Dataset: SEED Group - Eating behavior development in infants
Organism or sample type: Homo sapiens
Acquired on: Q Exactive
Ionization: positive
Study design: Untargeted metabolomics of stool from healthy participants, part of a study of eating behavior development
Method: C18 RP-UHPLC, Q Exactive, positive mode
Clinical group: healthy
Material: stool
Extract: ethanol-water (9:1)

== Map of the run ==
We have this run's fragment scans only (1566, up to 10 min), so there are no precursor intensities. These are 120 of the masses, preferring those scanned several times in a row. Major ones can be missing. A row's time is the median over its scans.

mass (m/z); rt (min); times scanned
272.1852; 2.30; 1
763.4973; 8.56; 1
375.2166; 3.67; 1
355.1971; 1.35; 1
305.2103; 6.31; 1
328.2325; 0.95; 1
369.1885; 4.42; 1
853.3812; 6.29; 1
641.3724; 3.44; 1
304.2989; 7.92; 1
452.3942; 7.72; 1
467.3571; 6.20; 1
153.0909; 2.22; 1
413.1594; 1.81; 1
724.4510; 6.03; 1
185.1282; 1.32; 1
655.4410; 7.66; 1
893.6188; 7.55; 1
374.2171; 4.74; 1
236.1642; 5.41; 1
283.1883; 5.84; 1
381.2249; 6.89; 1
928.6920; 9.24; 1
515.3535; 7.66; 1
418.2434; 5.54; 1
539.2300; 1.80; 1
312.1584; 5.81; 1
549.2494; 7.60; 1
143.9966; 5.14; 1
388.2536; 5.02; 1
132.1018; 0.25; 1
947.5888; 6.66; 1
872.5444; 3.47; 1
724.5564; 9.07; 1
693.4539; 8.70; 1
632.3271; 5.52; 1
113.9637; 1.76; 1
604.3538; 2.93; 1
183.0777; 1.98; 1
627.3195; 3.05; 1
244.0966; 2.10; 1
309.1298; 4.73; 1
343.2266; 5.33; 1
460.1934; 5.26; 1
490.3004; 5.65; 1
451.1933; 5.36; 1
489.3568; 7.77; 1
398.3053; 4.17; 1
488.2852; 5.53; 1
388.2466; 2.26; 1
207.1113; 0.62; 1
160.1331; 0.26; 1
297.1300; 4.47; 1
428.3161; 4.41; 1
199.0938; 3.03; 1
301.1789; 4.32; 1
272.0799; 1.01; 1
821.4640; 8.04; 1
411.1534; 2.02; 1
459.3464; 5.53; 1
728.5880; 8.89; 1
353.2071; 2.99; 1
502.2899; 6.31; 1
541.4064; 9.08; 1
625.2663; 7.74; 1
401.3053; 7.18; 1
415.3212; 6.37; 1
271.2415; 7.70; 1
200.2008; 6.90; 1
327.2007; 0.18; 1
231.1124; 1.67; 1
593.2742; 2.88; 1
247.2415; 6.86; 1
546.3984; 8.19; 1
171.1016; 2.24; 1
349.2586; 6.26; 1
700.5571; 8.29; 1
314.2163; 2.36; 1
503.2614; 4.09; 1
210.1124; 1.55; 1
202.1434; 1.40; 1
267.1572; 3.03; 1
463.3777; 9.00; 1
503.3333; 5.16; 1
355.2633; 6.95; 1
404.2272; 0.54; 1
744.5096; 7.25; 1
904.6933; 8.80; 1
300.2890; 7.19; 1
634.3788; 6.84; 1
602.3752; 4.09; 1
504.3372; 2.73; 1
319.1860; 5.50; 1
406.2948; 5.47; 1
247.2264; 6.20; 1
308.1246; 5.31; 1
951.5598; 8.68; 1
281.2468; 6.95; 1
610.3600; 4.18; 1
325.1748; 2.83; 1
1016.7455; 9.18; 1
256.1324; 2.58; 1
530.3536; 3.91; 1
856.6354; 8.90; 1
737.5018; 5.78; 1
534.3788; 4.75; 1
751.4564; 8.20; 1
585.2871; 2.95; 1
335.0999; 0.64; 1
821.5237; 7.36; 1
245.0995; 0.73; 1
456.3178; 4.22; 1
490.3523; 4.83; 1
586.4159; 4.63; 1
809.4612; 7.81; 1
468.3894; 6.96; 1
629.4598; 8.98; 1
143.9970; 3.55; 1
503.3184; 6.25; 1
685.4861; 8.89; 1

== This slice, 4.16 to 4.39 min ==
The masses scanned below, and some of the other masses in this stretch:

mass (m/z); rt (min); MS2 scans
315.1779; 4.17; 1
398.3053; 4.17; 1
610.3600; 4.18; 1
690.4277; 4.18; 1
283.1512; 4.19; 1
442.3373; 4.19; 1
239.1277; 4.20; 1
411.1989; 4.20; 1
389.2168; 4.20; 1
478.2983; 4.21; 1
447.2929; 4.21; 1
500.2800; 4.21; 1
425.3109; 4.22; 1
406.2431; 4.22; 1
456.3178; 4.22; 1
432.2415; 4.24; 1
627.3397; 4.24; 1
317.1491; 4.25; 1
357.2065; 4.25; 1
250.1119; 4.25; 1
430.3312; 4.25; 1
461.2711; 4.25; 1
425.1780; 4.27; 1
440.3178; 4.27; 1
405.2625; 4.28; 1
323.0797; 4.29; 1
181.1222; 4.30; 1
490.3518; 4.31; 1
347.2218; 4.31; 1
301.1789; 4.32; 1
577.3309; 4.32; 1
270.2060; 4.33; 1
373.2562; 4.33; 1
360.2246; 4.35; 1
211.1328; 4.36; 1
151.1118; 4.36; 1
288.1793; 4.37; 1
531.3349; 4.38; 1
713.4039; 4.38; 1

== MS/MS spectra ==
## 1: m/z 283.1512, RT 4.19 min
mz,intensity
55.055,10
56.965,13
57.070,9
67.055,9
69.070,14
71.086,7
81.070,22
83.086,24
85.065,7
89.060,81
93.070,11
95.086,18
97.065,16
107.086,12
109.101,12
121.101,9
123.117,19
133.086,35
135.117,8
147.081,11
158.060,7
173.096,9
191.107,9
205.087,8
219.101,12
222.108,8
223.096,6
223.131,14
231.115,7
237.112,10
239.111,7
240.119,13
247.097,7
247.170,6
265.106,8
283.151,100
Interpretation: Tentative composition C13H24NaO5+. A better scan would help confirm this.

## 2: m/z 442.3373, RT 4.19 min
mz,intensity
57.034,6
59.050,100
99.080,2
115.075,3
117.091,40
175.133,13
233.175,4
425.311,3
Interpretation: Fragment formulas: 175.133 C9H19O3+, 117.091 C6H13O2+, 59.050 C3H7O+. Likely PPG (7), CC(O)COC(C)COC(C)COC(C)COC(C)COC(C)COC(C)CO (C21H44O8, [M+NH4]+). Class: Organooxygen compounds.
Candidates for C21H44O8 [M+NH4]+, with the chance of each: 86% PPG (7), CC(O)COC(C)COC(C)COC(C)COC(C)COC(C)COC(C)CO; 3% CC(O)COCC(C)OCC(C)OCC(C)OCC(C)OCC(C)OCC(C)O; 11% other

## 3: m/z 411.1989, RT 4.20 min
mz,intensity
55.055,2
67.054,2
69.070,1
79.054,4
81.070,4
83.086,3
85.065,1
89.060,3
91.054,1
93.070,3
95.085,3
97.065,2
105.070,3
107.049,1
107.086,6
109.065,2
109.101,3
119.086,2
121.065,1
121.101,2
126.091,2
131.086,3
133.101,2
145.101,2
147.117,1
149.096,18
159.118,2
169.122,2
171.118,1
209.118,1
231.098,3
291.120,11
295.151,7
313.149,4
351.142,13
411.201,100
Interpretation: Fragment formulas: 351.142 C16H24NaO7+, 291.120 C14H20NaO5+, 149.096 C10H13O+. Likely formula C19H32O8 ([M+Na]+, ion C19H32NaO8+).

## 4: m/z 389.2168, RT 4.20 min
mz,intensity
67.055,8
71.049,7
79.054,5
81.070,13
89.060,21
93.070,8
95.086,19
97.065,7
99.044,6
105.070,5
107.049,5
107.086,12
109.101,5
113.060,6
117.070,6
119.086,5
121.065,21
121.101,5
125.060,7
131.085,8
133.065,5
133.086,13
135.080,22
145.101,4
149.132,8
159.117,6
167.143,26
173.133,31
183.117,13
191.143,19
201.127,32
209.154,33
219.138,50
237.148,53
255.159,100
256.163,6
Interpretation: Comes out with scan 3, and together they fit one molecule, C19H32O8, as [M+Na]+ there and [M+H]+ here. So this ion is probably C19H33O8+.

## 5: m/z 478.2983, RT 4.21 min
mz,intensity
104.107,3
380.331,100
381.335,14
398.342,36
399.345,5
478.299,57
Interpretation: Ion formula C21H45NNaO9+; adduct and structure open. This ion alone may not settle the call. Much of the strong signal is not assigned to this ion.

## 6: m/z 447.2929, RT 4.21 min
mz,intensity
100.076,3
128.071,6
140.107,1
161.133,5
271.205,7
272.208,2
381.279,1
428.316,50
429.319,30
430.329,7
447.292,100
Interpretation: Elutes with scan 2, and the two masses fit one molecule, C21H44O8, as [M+NH4]+ there and [M+Na]+ here. So this ion is probably C21H44NaO8+.

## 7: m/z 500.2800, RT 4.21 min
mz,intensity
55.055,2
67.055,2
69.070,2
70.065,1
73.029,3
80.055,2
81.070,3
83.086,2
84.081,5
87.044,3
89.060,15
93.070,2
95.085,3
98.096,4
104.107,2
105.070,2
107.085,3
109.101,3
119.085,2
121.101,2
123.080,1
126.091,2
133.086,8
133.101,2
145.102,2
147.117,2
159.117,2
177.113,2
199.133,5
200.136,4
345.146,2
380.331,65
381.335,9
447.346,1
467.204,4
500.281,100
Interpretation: Fragments with one fitting formula: 98.096 C6H12N+, 89.060 C4H9O2+, 84.081 C5H10N+, 81.070 C6H9+, 73.029 C3H5O2+. Commonly read as 89.060 (polyethylene glycol unit), though other structures fit.

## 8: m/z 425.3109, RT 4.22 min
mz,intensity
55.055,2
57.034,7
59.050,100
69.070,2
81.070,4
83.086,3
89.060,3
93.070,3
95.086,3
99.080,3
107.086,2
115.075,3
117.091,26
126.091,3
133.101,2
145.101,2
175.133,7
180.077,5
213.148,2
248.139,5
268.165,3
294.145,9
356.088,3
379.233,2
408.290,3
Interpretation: Appears at about the same time as scan 2, and together they fit one molecule, C21H44O8, as [M+NH4]+ there and [M+H]+ here. [M+H]+ of C21H44O8. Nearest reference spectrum PPG (7), CC(O)COC(C)COC(C)COC(C)COC(C)COC(C)COC(C)CO; the fit is partial, so an isomer is as likely. Compound class: Organic oxygen compounds / Organooxygen compounds.

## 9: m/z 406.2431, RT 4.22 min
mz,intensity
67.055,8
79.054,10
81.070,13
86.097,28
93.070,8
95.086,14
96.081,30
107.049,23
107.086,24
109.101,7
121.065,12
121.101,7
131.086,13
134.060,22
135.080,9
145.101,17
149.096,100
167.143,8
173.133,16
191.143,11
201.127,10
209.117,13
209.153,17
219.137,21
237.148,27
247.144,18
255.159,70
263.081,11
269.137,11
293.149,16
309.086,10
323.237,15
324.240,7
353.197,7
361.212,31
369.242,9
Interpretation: Elutes with scan 3, and the two masses fit one molecule, C19H32O8, as [M+Na]+ there and [M+NH4]+ here. That would make the ion C19H36NO8+.

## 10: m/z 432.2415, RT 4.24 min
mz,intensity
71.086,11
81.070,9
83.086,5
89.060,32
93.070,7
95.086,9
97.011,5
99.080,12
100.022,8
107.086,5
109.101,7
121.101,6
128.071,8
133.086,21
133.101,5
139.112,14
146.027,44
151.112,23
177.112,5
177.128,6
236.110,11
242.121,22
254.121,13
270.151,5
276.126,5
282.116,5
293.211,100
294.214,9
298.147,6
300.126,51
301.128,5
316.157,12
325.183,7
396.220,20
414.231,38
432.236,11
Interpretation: Assigned product ions: 414.231 C21H36NO5S+, 300.126 C14H22NO4S+, 293.211 C18H29O3+, 146.027 C5H8NO2S+. Likely formula C21H37NO6S ([M+H]+, ion C21H38NO6S+).

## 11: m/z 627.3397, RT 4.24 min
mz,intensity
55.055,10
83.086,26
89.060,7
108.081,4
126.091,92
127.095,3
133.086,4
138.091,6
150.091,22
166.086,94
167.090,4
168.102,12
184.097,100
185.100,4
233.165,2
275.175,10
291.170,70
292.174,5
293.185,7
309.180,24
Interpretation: Tentative composition C33H47N4O8+. Class: Tetrapyrroles and derivatives.

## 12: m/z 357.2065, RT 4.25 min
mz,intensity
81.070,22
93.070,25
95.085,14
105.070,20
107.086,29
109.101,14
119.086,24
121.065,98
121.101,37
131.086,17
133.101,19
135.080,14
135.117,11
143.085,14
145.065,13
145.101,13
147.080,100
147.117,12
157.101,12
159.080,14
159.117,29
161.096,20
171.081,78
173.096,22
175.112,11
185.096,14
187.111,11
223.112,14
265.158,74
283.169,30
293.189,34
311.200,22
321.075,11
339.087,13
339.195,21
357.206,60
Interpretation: Ion formula C22H29O4+; adduct and structure open. Class: Steroids and steroid derivatives.

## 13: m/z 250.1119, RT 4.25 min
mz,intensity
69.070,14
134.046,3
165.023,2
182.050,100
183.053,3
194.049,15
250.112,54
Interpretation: Tentatively N-(3-methylbut-2-enyl)-2-methylsulfanyl-7H-purin-6-amine, CSc1nc(NCC=C(C)C)c2[nH]cnc2n1 (C11H15N5S, [M+H]+).
Candidates for C11H15N5S [M+H]+, with the chance of each: 62% N-(3-methylbut-2-enyl)-2-methylsulfanyl-7H-purin-6-amine, CSc1nc(NCC=C(C)C)c2[nH]cnc2n1; 38% other

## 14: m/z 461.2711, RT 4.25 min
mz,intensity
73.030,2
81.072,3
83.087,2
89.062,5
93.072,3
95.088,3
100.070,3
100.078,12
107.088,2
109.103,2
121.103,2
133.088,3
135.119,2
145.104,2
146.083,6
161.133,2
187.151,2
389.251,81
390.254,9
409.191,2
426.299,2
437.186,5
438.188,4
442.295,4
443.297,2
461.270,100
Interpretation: Likely formula C21H42O9 ([M+Na]+, ion C21H42NaO9+). A better scan would help confirm this.
Candidates for C21H42O9 [M+Na]+, with the chance of each: 31% CCCCCCOCCOCCOCCOCCOCCOCCOCCC(=O)O; 14% CC(O)COC(C)COC(C)COC(C)COC(C)COC(C)COCCC(=O)O; 55% other

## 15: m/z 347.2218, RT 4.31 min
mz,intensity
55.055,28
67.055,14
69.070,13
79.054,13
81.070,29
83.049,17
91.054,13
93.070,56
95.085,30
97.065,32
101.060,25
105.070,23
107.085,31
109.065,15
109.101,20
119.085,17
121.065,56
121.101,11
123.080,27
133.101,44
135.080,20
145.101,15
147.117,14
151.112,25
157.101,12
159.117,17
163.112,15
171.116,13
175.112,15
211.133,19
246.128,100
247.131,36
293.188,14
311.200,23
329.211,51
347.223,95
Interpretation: Assigned ions: 121.065 C8H9O+, 93.070 C7H9+. Likely formula C21H30O4 ([M+H]+, ion C21H31O4+). Class: Steroids and steroid derivatives.
Candidates for C21H30O4 [M+H]+, with the chance of each: 44% CC12CCC(=O)CC1=CCC1C2C(O)CC2(C)C(C(=O)CO)CCC12; 6% CC12CCC(=O)C=C1CCC1(C)C3CCC(C(=O)CO)C3CC(O)C21; 4% 2beta,21-Dihydroxypregn-4-ene-3,20-dione, CC12CC(O)C(=O)C=C1CCC1C2CCC2(C)C(C(=O)CO)CCC12; 46% other

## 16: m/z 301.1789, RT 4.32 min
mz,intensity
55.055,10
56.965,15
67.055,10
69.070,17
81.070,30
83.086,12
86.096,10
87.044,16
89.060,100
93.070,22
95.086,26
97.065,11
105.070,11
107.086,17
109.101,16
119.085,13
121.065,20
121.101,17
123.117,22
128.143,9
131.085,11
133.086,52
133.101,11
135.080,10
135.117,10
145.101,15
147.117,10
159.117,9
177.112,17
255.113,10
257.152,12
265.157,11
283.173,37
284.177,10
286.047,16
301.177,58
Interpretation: Losses from the precursor: 2 H2O to 265.157. Fragments with one fitting formula: 123.117 C9H15+, 95.086 C7H11+, 93.070 C7H9+, 89.060 C4H9O2+, 81.070 C6H9+. Commonly read as 89.060 (polyethylene glycol unit), though other structures fit.

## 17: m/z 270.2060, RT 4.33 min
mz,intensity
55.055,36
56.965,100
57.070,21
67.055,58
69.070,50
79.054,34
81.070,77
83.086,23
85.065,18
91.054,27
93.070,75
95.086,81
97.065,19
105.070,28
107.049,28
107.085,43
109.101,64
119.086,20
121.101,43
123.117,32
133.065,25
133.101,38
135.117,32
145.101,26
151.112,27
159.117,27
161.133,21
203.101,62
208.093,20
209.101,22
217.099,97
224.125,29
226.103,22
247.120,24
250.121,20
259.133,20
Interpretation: Likely formula C15H24O3 ([M+NH4]+, ion C15H28NO3+).

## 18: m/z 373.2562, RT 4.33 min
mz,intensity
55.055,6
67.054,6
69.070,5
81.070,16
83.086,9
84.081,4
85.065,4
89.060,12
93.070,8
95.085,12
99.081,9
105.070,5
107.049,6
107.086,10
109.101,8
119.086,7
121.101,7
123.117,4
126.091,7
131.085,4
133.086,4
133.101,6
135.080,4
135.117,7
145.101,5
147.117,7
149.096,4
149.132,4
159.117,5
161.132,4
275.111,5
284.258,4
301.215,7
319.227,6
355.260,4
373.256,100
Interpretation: Fragments with one fitting formula: 107.086 C8H11+, 95.085 C7H11+, 89.060 C4H9O2+, 83.086 C6H11+, 81.070 C6H9+. Commonly read as 89.060 (polyethylene glycol unit), though other structures fit.

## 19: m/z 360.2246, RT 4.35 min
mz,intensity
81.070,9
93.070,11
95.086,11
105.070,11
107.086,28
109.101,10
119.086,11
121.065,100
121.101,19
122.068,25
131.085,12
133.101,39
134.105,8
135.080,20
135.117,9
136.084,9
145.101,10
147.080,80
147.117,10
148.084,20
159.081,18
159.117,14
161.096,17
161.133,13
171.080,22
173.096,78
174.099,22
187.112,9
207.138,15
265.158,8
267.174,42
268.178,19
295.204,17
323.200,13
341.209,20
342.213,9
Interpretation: Fragments with one fitting formula: 161.133 C12H17+, 159.117 C12H15+, 131.085 C10H11+, 107.086 C8H11+, 105.070 C8H9+.

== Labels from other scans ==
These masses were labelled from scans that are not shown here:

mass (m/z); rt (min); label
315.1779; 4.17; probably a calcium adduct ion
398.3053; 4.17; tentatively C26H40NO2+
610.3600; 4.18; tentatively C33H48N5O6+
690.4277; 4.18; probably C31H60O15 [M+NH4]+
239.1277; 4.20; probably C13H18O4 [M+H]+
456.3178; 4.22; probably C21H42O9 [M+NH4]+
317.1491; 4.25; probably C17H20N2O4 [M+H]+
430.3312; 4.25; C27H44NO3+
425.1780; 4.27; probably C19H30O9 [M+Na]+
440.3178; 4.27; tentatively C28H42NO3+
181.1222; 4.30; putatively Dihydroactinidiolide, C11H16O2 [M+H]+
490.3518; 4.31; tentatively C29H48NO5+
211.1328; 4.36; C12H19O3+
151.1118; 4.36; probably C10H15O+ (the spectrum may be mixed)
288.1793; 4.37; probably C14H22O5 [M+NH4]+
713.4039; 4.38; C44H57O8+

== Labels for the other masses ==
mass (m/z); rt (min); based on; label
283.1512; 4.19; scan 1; tentatively C13H24NaO5+
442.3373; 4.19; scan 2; likely PPG (7), C21H44O8 [M+NH4]+, usually a lab contaminant
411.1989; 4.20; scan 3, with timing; probably [M+Na]+ of the molecule that gives 389.2168 (C19H32O8)
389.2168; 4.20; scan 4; probably C19H32O8 [M+H]+
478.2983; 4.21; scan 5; probably C21H45NNaO9+ (the spectrum may be mixed)
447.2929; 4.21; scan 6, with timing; probably [M+Na]+ of the molecule that gives 442.3373 (likely PPG (7)), usually a lab contaminant
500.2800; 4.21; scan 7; no label
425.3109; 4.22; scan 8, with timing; probably [M+H]+ of the molecule that gives 442.3373 (likely PPG (7)), usually a lab contaminant
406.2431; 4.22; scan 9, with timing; probably [M+NH4]+ of the molecule that gives 389.2168 (C19H32O8)
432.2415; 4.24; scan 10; probably C21H37NO6S [M+H]+
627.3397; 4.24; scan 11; tentatively C33H47N4O8+
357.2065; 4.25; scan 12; C22H29O4+
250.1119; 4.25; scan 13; tentatively N-(3-methylbut-2-enyl)-2-methylsulfanyl-7H-purin-6-amine, C11H15N5S [M+H]+
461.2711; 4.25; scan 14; probably C21H42O9 [M+Na]+
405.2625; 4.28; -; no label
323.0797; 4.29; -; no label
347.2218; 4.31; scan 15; probably C21H30O4 [M+H]+
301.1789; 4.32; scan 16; no label
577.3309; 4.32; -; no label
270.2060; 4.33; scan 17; probably C15H24O3 [M+NH4]+
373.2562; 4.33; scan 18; no label
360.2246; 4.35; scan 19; no label
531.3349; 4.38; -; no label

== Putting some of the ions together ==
- At 4.19 min, 3 masses probably come from one molecule, likely PPG (7) (C21H44O8), usually a lab contaminant: 442.3373 [M+NH4]+, 425.3109 [M+H]+ and 447.2929 [M+Na]+.
- At 4.20 min, 3 masses probably come from one molecule, C19H32O8: 389.2168 [M+H]+, 411.1989 [M+Na]+ and 406.2431 [M+NH4]+.